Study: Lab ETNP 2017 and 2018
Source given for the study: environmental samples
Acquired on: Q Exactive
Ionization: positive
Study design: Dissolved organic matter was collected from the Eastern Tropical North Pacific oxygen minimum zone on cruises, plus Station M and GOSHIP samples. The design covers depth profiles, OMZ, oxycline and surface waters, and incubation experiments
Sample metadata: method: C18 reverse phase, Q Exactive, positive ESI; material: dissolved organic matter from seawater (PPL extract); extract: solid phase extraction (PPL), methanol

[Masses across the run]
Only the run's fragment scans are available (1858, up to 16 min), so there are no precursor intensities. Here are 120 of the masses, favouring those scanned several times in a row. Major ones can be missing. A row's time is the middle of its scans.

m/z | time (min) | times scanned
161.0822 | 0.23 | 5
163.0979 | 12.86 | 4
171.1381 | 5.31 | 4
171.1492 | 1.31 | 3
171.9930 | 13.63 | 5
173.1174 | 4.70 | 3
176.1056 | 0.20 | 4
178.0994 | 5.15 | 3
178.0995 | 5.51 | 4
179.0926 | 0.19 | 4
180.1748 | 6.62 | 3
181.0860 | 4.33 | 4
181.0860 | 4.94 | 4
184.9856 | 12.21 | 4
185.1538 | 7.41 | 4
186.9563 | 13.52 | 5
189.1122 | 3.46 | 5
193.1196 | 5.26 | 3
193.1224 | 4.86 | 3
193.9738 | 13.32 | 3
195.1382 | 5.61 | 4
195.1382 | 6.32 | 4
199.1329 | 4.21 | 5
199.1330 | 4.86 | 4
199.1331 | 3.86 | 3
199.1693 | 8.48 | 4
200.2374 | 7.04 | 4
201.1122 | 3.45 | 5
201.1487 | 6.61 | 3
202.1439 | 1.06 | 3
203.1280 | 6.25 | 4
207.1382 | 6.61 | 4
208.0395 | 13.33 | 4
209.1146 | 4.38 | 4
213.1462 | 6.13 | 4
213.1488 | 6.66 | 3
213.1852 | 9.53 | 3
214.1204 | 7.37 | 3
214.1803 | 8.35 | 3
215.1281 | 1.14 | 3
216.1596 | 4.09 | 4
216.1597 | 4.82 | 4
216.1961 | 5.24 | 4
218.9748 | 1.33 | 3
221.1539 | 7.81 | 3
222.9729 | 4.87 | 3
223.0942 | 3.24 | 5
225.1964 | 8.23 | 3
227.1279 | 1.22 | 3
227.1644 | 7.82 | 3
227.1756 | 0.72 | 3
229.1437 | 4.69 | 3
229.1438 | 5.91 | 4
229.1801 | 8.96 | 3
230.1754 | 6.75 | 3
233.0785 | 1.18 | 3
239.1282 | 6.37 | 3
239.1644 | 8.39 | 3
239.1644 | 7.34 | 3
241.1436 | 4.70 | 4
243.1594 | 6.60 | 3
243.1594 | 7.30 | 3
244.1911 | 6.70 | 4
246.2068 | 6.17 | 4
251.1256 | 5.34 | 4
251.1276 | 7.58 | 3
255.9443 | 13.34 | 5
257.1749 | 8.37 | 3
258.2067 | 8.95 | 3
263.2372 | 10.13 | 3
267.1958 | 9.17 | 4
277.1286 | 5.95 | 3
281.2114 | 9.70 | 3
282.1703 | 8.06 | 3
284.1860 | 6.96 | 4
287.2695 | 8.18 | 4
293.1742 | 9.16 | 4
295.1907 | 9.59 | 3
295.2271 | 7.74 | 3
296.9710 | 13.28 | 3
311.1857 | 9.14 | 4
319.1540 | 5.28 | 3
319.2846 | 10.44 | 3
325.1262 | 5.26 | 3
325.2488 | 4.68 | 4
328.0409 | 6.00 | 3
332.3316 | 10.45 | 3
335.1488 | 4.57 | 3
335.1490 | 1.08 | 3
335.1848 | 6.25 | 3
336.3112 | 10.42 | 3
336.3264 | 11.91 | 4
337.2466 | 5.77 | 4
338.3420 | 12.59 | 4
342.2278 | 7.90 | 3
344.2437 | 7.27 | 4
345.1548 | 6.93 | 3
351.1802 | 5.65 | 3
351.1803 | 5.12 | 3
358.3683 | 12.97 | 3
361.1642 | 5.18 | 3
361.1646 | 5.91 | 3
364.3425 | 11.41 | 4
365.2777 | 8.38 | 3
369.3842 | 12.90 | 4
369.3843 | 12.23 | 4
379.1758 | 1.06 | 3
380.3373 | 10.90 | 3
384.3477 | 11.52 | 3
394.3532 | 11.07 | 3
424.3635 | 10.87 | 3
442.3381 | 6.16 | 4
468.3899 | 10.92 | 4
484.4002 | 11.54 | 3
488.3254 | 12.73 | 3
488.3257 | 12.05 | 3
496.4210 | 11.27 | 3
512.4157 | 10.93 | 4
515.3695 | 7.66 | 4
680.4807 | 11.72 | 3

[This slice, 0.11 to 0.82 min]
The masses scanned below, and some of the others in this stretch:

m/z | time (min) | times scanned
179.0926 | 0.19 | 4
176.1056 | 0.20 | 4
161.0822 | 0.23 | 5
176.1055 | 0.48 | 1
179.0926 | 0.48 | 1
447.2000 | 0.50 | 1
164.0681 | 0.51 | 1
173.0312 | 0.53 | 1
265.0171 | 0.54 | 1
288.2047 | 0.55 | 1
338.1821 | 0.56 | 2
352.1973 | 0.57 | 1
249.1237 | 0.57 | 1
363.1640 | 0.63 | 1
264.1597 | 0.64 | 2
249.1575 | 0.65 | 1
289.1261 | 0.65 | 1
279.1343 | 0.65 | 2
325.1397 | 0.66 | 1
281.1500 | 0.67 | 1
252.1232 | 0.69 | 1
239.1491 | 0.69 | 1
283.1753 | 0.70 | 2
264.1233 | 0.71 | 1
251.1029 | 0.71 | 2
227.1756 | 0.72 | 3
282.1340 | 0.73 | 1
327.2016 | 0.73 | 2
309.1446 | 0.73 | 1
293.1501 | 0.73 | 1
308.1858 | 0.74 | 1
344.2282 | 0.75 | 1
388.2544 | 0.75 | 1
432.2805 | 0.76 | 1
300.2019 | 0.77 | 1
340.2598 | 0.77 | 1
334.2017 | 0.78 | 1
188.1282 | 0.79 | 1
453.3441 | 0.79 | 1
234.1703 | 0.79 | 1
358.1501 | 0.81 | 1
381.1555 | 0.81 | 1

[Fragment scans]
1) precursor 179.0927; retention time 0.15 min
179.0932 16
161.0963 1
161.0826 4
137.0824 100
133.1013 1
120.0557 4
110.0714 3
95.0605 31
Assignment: Ion C8H11N4O+, likely [M+H]+ of C8H10N4O; structure open.
Fragment ions: m/z 95.0605 C5H7N2+ (C3H4N2O lost); m/z 120.0557 C6H6N3+ (C2H5NO lost); m/z 137.0824 C6H9N4+ (C2H2O lost); m/z 161.0826 C8H9N4+ (H2O lost); m/z 179.0932 C8H11N4O+ precursor

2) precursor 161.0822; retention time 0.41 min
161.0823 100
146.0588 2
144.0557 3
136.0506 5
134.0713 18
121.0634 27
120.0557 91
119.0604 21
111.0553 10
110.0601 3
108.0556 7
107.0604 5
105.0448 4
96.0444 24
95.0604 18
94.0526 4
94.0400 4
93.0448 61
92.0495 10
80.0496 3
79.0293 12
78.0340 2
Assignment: Ion formula C8H9N4+; adduct and structure open.
Fragment ions: m/z 79.0293 C4H3N2+ (C4H6N2 lost); m/z 92.0495 C6H6N+ (C2H3N3 lost); m/z 93.0448 C5H5N2+ (C3H4N2 lost); m/z 94.0400 C4H4N3+ (C4H5N lost); m/z 95.0604 C5H7N2+ (C3H2N2 lost); m/z 107.0604 C6H7N2+ (C2H2N2 lost); m/z 108.0556 C5H6N3+ (C3H3N lost); m/z 119.0604 C7H7N2+ (CH2N2 lost); m/z 120.0557 C6H6N3+ (C2H3N lost); m/z 121.0634 C6H7N3+•; m/z 134.0713 C7H8N3+ (HCN lost); m/z 161.0823 C8H9N4+ precursor

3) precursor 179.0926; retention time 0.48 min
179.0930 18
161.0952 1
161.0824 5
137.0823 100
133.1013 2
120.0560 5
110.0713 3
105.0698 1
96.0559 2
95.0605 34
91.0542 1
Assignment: Ion C8H11N4O+, likely [M+H]+ of C8H10N4O; structure open.
Fragment ions: m/z 95.0605 C5H7N2+ (C3H4N2O lost); m/z 120.0560 C6H6N3+ (C2H5NO lost); m/z 137.0823 C6H9N4+ (C2H2O lost); m/z 161.0824 C8H9N4+ (H2O lost); m/z 179.0930 C8H11N4O+ precursor

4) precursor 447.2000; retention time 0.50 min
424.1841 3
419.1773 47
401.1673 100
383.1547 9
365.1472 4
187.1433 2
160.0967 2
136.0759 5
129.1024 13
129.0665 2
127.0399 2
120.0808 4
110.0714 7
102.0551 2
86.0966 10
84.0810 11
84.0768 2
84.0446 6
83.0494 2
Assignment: Low-mass fragments fit 129.1024 C6H13N2O+, 110.0714 C5H8N3+, 86.0966 C5H12N+, 84.0810 C5H10N+, 84.0446 C4H6NO+.

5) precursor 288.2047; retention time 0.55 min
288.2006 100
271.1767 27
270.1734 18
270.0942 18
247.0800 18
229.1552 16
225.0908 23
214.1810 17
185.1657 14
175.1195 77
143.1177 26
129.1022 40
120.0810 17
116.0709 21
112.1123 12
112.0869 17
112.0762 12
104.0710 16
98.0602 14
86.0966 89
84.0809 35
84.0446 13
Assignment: Low-mass fragments fit 143.1177 C7H15N2O+, 129.1022 C6H13N2O+, 120.0810 C8H10N+, 112.1123 C7H14N+, 112.0869 C5H10N3+, 112.0762 C6H10NO+, 98.0602 C5H8NO+, 86.0966 C5H12N+, 84.0809 C5H10N+, 84.0446 C4H6NO+.

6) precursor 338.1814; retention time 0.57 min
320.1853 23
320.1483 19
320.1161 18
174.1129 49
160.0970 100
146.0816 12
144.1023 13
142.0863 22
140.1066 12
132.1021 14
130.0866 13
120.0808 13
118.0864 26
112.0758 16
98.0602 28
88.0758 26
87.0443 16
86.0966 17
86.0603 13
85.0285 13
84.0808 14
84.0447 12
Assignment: Ion C14H28NO8+, likely [M+H]+ of C14H27NO8; structure open. Likely class: Organooxygen compounds.
Fragment ions: m/z 84.0447 C4H6NO+; m/z 84.0808 C5H10N+; m/z 85.0285 C4H5O2+; m/z 86.0603 C4H8NO+; m/z 86.0966 C5H12N+; m/z 87.0443 C4H7O2+; m/z 88.0758 C4H10NO+; m/z 98.0602 C5H8NO+; m/z 112.0758 C6H10NO+; m/z 118.0864 C5H12NO2+; m/z 120.0808 C8H10N+; m/z 130.0866 C6H12NO2+; m/z 132.1021 C6H14NO2+; m/z 140.1066 C8H14NO+ (C6H14O7 lost); m/z 142.0863 C7H12NO2+ (C7H16O6 lost); m/z 144.1023 C7H14NO2+ (C7H14O6 lost); m/z 146.0816 C6H12NO3+ (C8H16O5 lost); m/z 160.0970 C7H14NO3+ (C7H14O5 lost); m/z 174.1129 C8H16NO3+ (C6H12O5 lost)

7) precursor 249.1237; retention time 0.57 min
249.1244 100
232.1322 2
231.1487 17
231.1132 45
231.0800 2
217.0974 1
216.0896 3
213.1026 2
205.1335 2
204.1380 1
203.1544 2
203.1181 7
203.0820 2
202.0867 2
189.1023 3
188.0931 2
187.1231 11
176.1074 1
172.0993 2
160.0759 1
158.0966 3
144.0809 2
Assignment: Ion formula C13H17N2O3+; adduct and structure open.
Fragment ions: m/z 158.0966 C11H12N+ (C2H5NO3 lost); m/z 187.1231 C12H15N2+ (CH2O3 lost); m/z 189.1023 C11H13N2O+ (C2H4O2 lost); m/z 202.0867 C12H12NO2+ (CH5NO lost); m/z 203.1181 C12H15N2O+ (CH2O2 lost); m/z 213.1026 C13H13N2O+ (2 H2O lost); m/z 231.1132 C13H15N2O2+ (H2O lost); m/z 249.1244 C13H17N2O3+ precursor

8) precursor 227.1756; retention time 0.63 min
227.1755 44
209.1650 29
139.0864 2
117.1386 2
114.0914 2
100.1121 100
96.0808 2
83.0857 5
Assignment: Ion formula C12H23N2O2+; adduct and structure open.
Fragment ions: m/z 83.0857 C6H11+ (C6H12N2O2 lost); m/z 100.1121 C6H14N+ (C6H9NO2 lost); m/z 209.1650 C12H21N2O+ (H2O lost); m/z 227.1755 C12H23N2O2+ precursor

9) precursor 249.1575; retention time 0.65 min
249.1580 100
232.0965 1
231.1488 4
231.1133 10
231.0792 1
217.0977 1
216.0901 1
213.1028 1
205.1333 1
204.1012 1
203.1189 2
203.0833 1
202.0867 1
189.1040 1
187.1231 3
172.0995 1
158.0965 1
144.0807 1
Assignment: Ion formula C12H22N2NaO2+; adduct and structure open. This ion alone may not settle the call.

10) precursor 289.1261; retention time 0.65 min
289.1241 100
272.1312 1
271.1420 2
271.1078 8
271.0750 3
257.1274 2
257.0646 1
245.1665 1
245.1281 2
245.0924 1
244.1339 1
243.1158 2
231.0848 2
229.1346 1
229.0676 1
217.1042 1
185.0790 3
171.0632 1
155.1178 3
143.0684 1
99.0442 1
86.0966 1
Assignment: Precursor loses C6H10O4 to 143.0684. Low-mass fragments fit 155.1178 C8H15N2O+, 99.0442 C5H7O2+, 86.0966 C5H12N+.

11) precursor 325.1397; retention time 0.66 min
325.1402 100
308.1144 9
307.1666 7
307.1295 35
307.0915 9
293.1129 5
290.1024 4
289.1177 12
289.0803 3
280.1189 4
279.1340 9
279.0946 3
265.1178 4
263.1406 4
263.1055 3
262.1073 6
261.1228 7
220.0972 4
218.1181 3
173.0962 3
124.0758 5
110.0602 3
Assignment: Ion C15H21N2O6+, likely [M+H]+ of C15H20N2O6; structure open.
Fragment ions: m/z 110.0602 C6H8NO+; m/z 124.0758 C7H10NO+; m/z 173.0962 C12H13O+ (C3H8N2O5 lost); m/z 218.1181 C13H16NO2+ (C2H5NO4 lost); m/z 220.0972 C12H14NO3+ (C3H7NO3 lost); m/z 261.1228 C14H17N2O3+ (CH2O2 + H2O lost); m/z 262.1073 C14H16NO4+ (CH5NO2 lost); m/z 265.1178 C13H17N2O4+ (C2H4O2 lost); m/z 279.1340 C14H19N2O4+ (CH2O2 lost); m/z 280.1189 C14H18NO5+ (CH3NO lost); m/z 289.1177 C15H17N2O4+ (2 H2O lost); m/z 290.1024 C15H16NO5+ (H2O + NH3 lost); m/z 293.1129 C14H17N2O5+ (CH4O lost); m/z 307.1295 C15H19N2O5+ (H2O lost); m/z 325.1402 C15H21N2O6+ precursor

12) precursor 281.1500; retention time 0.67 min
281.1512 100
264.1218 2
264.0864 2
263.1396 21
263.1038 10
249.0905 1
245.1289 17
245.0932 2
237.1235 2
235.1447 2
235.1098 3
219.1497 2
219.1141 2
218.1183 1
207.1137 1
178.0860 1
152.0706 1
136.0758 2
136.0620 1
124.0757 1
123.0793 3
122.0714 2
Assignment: Ion formula C14H21N2O4+; adduct and structure open.
Candidates for C14H20N2O4 [M+H]+, with the chance of each: NCCCC(NC(Cc1ccccc1)C(=O)O)C(=O)O: 0.15; 2,5-bis(propylamino)terephthalic acid, CCCNc1cc(C(=O)O)c(NCCC)cc1C(=O)O: 0.09; other: 0.76
Fragment ions: m/z 124.0757 C7H10NO+ (C7H11NO3 lost); m/z 136.0758 C8H10NO+ (C6H11NO3 lost); m/z 152.0706 C8H10NO2+ (C6H11NO2 lost); m/z 178.0860 C10H12NO2+ (C4H9NO2 lost); m/z 207.1137 C11H15N2O2+ (C3H6O2 lost); m/z 218.1183 C13H16NO2+ (CH5NO2 lost); m/z 219.1141 C12H15N2O2+ (C2H6O2 lost); m/z 219.1497 C13H19N2O+ (CH2O3 lost); m/z 235.1447 C13H19N2O2+ (CH2O2 lost); m/z 237.1235 C12H17N2O3+ (C2H4O lost); m/z 245.1289 C14H17N2O2+ (2 H2O lost); m/z 263.1396 C14H19N2O3+ (H2O lost); m/z 281.1512 C14H21N2O4+ precursor

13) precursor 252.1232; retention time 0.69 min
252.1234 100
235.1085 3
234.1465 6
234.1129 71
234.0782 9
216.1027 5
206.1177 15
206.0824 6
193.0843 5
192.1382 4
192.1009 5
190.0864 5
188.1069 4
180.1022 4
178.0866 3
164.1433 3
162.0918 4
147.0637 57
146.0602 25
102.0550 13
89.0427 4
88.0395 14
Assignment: Ion C13H18NO4+, likely [M+H]+ of C13H17NO4; structure open.
Fragment ions: m/z 88.0395 C3H6NO2+ (C10H12O2 lost); m/z 102.0550 C4H8NO2+ (C9H10O2 lost); m/z 146.0602 C9H8NO+ (C4H10O3 lost); m/z 162.0918 C10H12NO+ (C3H6O3 lost); m/z 164.1433 C11H18N+ (C2O4 lost); m/z 178.0866 C10H12NO2+ (C3H6O2 lost); m/z 180.1022 C10H14NO2+ (C3H4O2 lost); m/z 188.1069 C12H14NO+ (CH2O2 + H2O lost); m/z 190.0864 C11H12NO2+ (C2H6O2 lost); m/z 206.0824 C11H12NO3+ (C2H6O lost); m/z 206.1177 C12H16NO2+ (CH2O2 lost); m/z 216.1027 C13H14NO2+ (2 H2O lost); m/z 234.1129 C13H16NO3+ (H2O lost); m/z 252.1234 C13H18NO4+ precursor

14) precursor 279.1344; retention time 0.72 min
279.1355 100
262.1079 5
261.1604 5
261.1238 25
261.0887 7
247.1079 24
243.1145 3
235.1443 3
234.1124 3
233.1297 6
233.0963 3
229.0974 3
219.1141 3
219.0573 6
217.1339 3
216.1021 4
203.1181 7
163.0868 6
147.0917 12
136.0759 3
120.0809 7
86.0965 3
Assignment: Ion formula C14H19N2O4+; adduct and structure open.
Fragment ions: m/z 86.0965 C5H12N+ (C9H7NO4 lost); m/z 120.0809 C8H10N+ (C6H9NO4 lost); m/z 136.0759 C8H10NO+ (C6H9NO3 lost); m/z 147.0917 C9H11N2+ (C5H8O4 lost); m/z 163.0868 C9H11N2O+ (C5H8O3 lost); m/z 203.1181 C12H15N2O+ (C2H4O3 lost); m/z 216.1021 C13H14NO2+ (CH5NO2 lost); m/z 217.1339 C13H17N2O+ (CH2O3 lost); m/z 219.1141 C12H15N2O2+ (C2H4O2 lost); m/z 229.0974 C13H13N2O2+; m/z 233.1297 C13H17N2O2+ (CH2O2 lost); m/z 234.1124 C13H16NO3+ (CH3NO lost); m/z 235.1443 C13H19N2O2+ (CO2 lost); m/z 247.1079 C13H15N2O3+ (CH4O lost); m/z 261.1238 C14H17N2O3+ (H2O lost); m/z 262.1079 C14H16NO4+ (NH3 lost); m/z 279.1355 C14H19N2O4+ precursor

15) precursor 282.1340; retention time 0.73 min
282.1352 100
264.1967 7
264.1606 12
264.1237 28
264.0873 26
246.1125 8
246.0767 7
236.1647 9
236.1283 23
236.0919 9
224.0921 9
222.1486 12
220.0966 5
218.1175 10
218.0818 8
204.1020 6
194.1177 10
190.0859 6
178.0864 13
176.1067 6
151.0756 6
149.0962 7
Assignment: Ion C14H20NO5+, likely [M+H]+ of C14H19NO5; structure open.
Fragment ions: m/z 149.0962 C10H13O+ (C4H7NO4 lost); m/z 151.0756 C9H11O2+ (C5H9NO3 lost); m/z 176.1067 C11H14NO+ (C3H6O4 lost); m/z 178.0864 C10H12NO2+ (C4H8O3 lost); m/z 190.0859 C11H12NO2+ (C3H8O3 lost); m/z 194.1177 C11H16NO2+ (C3H4O3 lost); m/z 204.1020 C12H14NO2+ (C2H6O3 lost); m/z 218.0818 C12H12NO3+; m/z 218.1175 C13H16NO2+ (CH2O2 + H2O lost); m/z 220.0966 C12H14NO3+ (C2H6O2 lost); m/z 224.0921 C11H14NO4+ (C3H6O lost); m/z 236.0919 C12H14NO4+ (C2H6O lost); m/z 236.1283 C13H18NO3+ (CH2O2 lost); m/z 246.1125 C14H16NO3+ (2 H2O lost); m/z 264.1237 C14H18NO4+ (H2O lost); m/z 282.1352 C14H20NO5+ precursor

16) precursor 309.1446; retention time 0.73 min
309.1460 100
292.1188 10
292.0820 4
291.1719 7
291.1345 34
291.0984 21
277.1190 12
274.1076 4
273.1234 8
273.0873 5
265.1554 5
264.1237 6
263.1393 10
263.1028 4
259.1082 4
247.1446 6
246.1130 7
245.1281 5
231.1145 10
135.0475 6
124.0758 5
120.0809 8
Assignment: Ion formula C15H21N2O5+; adduct and structure open.
Fragment ions: m/z 120.0809 C8H10N+ (C7H11NO5 lost); m/z 124.0758 C7H10NO+ (C8H11NO4 lost); m/z 245.1281 C14H17N2O2+ (CH2O2 + H2O lost); m/z 246.1130 C14H16NO3+ (CH5NO2 lost); m/z 247.1446 C14H19N2O2+ (CH2O3 lost); m/z 259.1082 C14H15N2O3+; m/z 263.1028 C13H15N2O4+ (C2H6O lost); m/z 263.1393 C14H19N2O3+ (CH2O2 lost); m/z 264.1237 C14H18NO4+ (CH3NO lost); m/z 265.1554 C14H21N2O3+ (CO2 lost); m/z 273.1234 C15H17N2O3+ (2 H2O lost); m/z 274.1076 C15H16NO4+ (H2O + NH3 lost); m/z 277.1190 C14H17N2O4+ (CH4O lost); m/z 291.1345 C15H19N2O4+ (H2O lost); m/z 292.1188 C15H18NO5+ (NH3 lost); m/z 309.1460 C15H21N2O5+ precursor

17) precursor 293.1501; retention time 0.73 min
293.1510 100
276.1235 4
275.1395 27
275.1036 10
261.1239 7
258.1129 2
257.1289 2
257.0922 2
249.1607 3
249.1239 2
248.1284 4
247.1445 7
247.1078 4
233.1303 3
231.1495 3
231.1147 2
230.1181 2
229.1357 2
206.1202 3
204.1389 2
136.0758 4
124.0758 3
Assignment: Ion formula C15H21N2O4+; adduct and structure open.
Fragment ions: m/z 124.0758 C7H10NO+ (C8H11NO3 lost); m/z 136.0758 C8H10NO+ (C7H11NO3 lost); m/z 204.1389 C13H18NO+ (C2H3NO3 lost); m/z 230.1181 C14H16NO2+ (CH5NO2 lost); m/z 231.1495 C14H19N2O+ (CH2O3 lost); m/z 247.1078 C13H15N2O3+ (C2H6O lost); m/z 247.1445 C14H19N2O2+ (CH2O2 lost); m/z 248.1284 C14H18NO3+ (CH3NO lost); m/z 249.1239 C13H17N2O3+ (C2H4O lost); m/z 249.1607 C14H21N2O2+ (CO2 lost); m/z 257.1289 C15H17N2O2+ (2 H2O lost); m/z 258.1129 C15H16NO3+ (H2O + NH3 lost); m/z 261.1239 C14H17N2O3+ (CH4O lost); m/z 275.1395 C15H19N2O3+ (H2O lost); m/z 276.1235 C15H18NO4+ (NH3 lost); m/z 293.1510 C15H21N2O4+ precursor

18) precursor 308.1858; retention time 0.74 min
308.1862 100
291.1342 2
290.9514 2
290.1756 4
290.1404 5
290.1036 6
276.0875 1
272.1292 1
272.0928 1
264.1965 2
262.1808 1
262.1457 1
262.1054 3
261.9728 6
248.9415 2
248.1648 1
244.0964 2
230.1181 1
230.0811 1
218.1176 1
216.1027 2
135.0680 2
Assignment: Tentative composition C17H26NO4+.

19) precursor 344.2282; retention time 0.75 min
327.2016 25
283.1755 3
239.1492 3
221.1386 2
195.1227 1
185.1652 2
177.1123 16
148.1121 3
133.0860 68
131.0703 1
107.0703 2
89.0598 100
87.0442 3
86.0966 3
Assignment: [M+NH4]+ of C14H30O8: heptaethylene glycol, OCCOCCOCCOCCOCCOCCOCCO. Likely class: Organooxygen compounds.
Candidates for C14H30O8 [M+NH4]+, with the chance of each: heptaethylene glycol, OCCOCCOCCOCCOCCOCCOCCO: 0.96; other: 0.04
Fragment ions: m/z 89.0598 C4H9O2+; m/z 133.0860 C6H13O3+; m/z 177.1123 C8H17O4+; m/z 327.2016 C14H31O8+ (NH3 lost)

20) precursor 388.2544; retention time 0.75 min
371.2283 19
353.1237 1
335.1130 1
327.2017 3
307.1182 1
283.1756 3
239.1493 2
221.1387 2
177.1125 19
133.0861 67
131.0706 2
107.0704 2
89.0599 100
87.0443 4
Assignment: [M+NH4]+ of C16H34O9: Octaethylene glycol, OCCOCCOCCOCCOCCOCCOCCOCCO.
Candidates for C16H34O9 [M+NH4]+, with the chance of each: Octaethylene glycol, OCCOCCOCCOCCOCCOCCOCCOCCO: 0.91; other: 0.09
Fragment ions: m/z 87.0443 C4H7O2+; m/z 89.0599 C4H9O2+; m/z 133.0861 C6H13O3+; m/z 177.1125 C8H17O4+; m/z 371.2283 C16H35O9+ (NH3 lost)

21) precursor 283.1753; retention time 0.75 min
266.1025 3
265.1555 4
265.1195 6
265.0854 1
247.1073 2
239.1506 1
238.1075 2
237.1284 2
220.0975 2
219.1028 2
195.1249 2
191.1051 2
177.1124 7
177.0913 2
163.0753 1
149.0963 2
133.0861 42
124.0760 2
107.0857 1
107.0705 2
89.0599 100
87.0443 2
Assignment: [M+H]+ of C12H26O7, probably Hexaethylene glycol, OCCOCCOCCOCCOCCOCCO. Likely class: Organooxygen compounds.
Candidates for C12H26O7 [M+H]+, with the chance of each: Hexaethylene glycol, OCCOCCOCCOCCOCCOCCO: 0.83; other: 0.17
Fragment ions: m/z 89.0599 C4H9O2+ (C8H18O5 lost); m/z 133.0861 C6H13O3+ (C6H14O4 lost); m/z 177.1124 C8H17O4+ (C4H10O3 lost)

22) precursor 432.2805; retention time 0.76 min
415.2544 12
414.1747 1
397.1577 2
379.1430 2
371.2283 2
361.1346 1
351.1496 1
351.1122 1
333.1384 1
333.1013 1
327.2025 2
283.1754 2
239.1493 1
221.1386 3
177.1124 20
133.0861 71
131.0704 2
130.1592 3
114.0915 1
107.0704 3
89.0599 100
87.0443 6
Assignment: [M+NH4]+ of C18H38O10, probably Nonaethylene glycol, OCCOCCOCCOCCOCCOCCOCCOCCOCCO. Likely class: Organooxygen compounds.
Candidates for C18H38O10 [M+NH4]+, with the chance of each: Nonaethylene glycol, OCCOCCOCCOCCOCCOCCOCCOCCOCCO: 0.88; other: 0.12
Fragment ions: m/z 87.0443 C4H7O2+; m/z 89.0599 C4H9O2+; m/z 133.0861 C6H13O3+; m/z 177.1124 C8H17O4+; m/z 415.2544 C18H39O10+ (NH3 lost)

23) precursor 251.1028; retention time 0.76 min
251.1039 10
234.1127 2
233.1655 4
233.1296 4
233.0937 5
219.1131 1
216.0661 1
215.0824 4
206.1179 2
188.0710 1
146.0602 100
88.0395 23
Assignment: Ion C12H15N2O4+, likely [M+H]+ of C12H14N2O4; structure open.
Candidates for C12H14N2O4 [M+H]+, with the chance of each: COC(=O)C(N)CC1(O)C(=O)Nc2ccccc21 (in silico): 0.10; other: 0.90
Fragment ions: m/z 88.0395 C3H6NO2+ (C9H9NO2 lost); m/z 146.0602 C9H8NO+ (C3H7NO3 lost); m/z 251.1039 C12H15N2O4+ precursor

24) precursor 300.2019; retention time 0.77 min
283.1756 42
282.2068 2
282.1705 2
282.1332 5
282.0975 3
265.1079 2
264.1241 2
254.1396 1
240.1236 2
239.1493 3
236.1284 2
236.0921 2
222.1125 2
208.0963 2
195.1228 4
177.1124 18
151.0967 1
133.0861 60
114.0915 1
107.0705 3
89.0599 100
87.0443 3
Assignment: Comes out with scan 21, and the two masses fit one molecule, C12H26O7, as [M+H]+ there and [M+NH4]+ here. [M+NH4]+ of C12H26O7: Hexaethylene glycol, OCCOCCOCCOCCOCCOCCO. Likely class: Organooxygen compounds.
Candidates for C12H26O7 [M+NH4]+, with the chance of each: Hexaethylene glycol, OCCOCCOCCOCCOCCOCCO: 0.95; other: 0.05
Fragment ions: m/z 89.0599 C4H9O2+; m/z 133.0861 C6H13O3+; m/z 283.1756 C12H27O7+ (NH3 lost)

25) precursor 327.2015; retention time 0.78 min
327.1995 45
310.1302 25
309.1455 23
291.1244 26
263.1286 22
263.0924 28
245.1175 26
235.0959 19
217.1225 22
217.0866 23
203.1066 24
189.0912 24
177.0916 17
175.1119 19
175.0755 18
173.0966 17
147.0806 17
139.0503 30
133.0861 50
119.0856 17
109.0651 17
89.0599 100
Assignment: Appears at about the same time as scan 19, and the two masses fit one molecule, C14H30O8, as [M+NH4]+ there and [M+H]+ here. Tentatively heptaethylene glycol, OCCOCCOCCOCCOCCOCCOCCO (C14H30O8, [M+H]+).

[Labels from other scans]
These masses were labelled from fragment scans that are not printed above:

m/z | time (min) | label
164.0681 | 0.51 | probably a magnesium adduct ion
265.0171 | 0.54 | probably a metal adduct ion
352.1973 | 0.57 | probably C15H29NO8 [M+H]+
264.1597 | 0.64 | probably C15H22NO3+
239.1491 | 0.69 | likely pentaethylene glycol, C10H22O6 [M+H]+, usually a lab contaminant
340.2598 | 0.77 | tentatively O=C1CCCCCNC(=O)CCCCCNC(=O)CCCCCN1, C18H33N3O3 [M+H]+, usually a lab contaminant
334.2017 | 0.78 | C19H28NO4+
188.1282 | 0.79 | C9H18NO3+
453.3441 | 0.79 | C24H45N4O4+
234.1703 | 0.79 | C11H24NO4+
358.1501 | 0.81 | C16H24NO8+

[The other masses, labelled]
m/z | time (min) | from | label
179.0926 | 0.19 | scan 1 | probably C8H10N4O [M+H]+
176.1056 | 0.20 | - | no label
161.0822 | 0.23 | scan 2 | C8H9N4+
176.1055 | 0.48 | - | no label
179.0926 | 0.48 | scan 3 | probably C8H10N4O [M+H]+
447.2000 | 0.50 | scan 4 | no label
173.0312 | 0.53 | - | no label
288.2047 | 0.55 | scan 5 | no label
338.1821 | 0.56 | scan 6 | probably C14H27NO8 [M+H]+
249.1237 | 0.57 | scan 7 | C13H17N2O3+
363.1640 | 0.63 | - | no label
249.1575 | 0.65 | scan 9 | probably C12H22N2NaO2+
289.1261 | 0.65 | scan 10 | no label
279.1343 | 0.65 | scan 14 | C14H19N2O4+
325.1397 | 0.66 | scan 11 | probably C15H20N2O6 [M+H]+
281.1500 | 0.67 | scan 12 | C14H21N2O4+
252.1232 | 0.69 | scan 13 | probably C13H17NO4 [M+H]+
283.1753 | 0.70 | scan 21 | likely Hexaethylene glycol, C12H26O7 [M+H]+, usually a lab contaminant
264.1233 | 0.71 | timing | probably [M+H-H2O]+ of the molecule that gives 282.1340 (C14H19NO5)
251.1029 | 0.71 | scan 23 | probably C12H14N2O4 [M+H]+
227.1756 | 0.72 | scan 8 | C12H23N2O2+
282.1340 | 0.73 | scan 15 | probably C14H19NO5 [M+H]+
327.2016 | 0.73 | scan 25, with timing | probably [M+H]+ of the molecule that gives 344.2282 (heptaethylene glycol), usually a lab contaminant
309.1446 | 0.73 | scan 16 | C15H21N2O5+
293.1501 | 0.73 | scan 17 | C15H21N2O4+
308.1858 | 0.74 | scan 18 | tentatively C17H26NO4+
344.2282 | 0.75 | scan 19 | heptaethylene glycol, C14H30O8 [M+NH4]+, usually a lab contaminant
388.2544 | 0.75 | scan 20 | Octaethylene glycol, C16H34O9 [M+NH4]+, usually a lab contaminant
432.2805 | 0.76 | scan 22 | likely Nonaethylene glycol, C18H38O10 [M+NH4]+, usually a lab contaminant
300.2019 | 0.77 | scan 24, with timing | probably [M+NH4]+ of the molecule that gives 283.1753 (likely Hexaethylene glycol), usually a lab contaminant
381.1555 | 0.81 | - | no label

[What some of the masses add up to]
- At 0.70 min, 2 masses probably come from one molecule, likely Hexaethylene glycol (C12H26O7), usually a lab contaminant: 283.1753 [M+H]+ and 300.2019 [M+NH4]+.
- At 0.73 min, 2 masses probably come from one molecule, C14H19NO5: 282.1340 [M+H]+ and 264.1233 [M+H-H2O]+.
- At 0.75 min, 2 masses probably come from one molecule, heptaethylene glycol (C14H30O8), usually a lab contaminant: 344.2282 [M+NH4]+ and 327.2016 [M+H]+.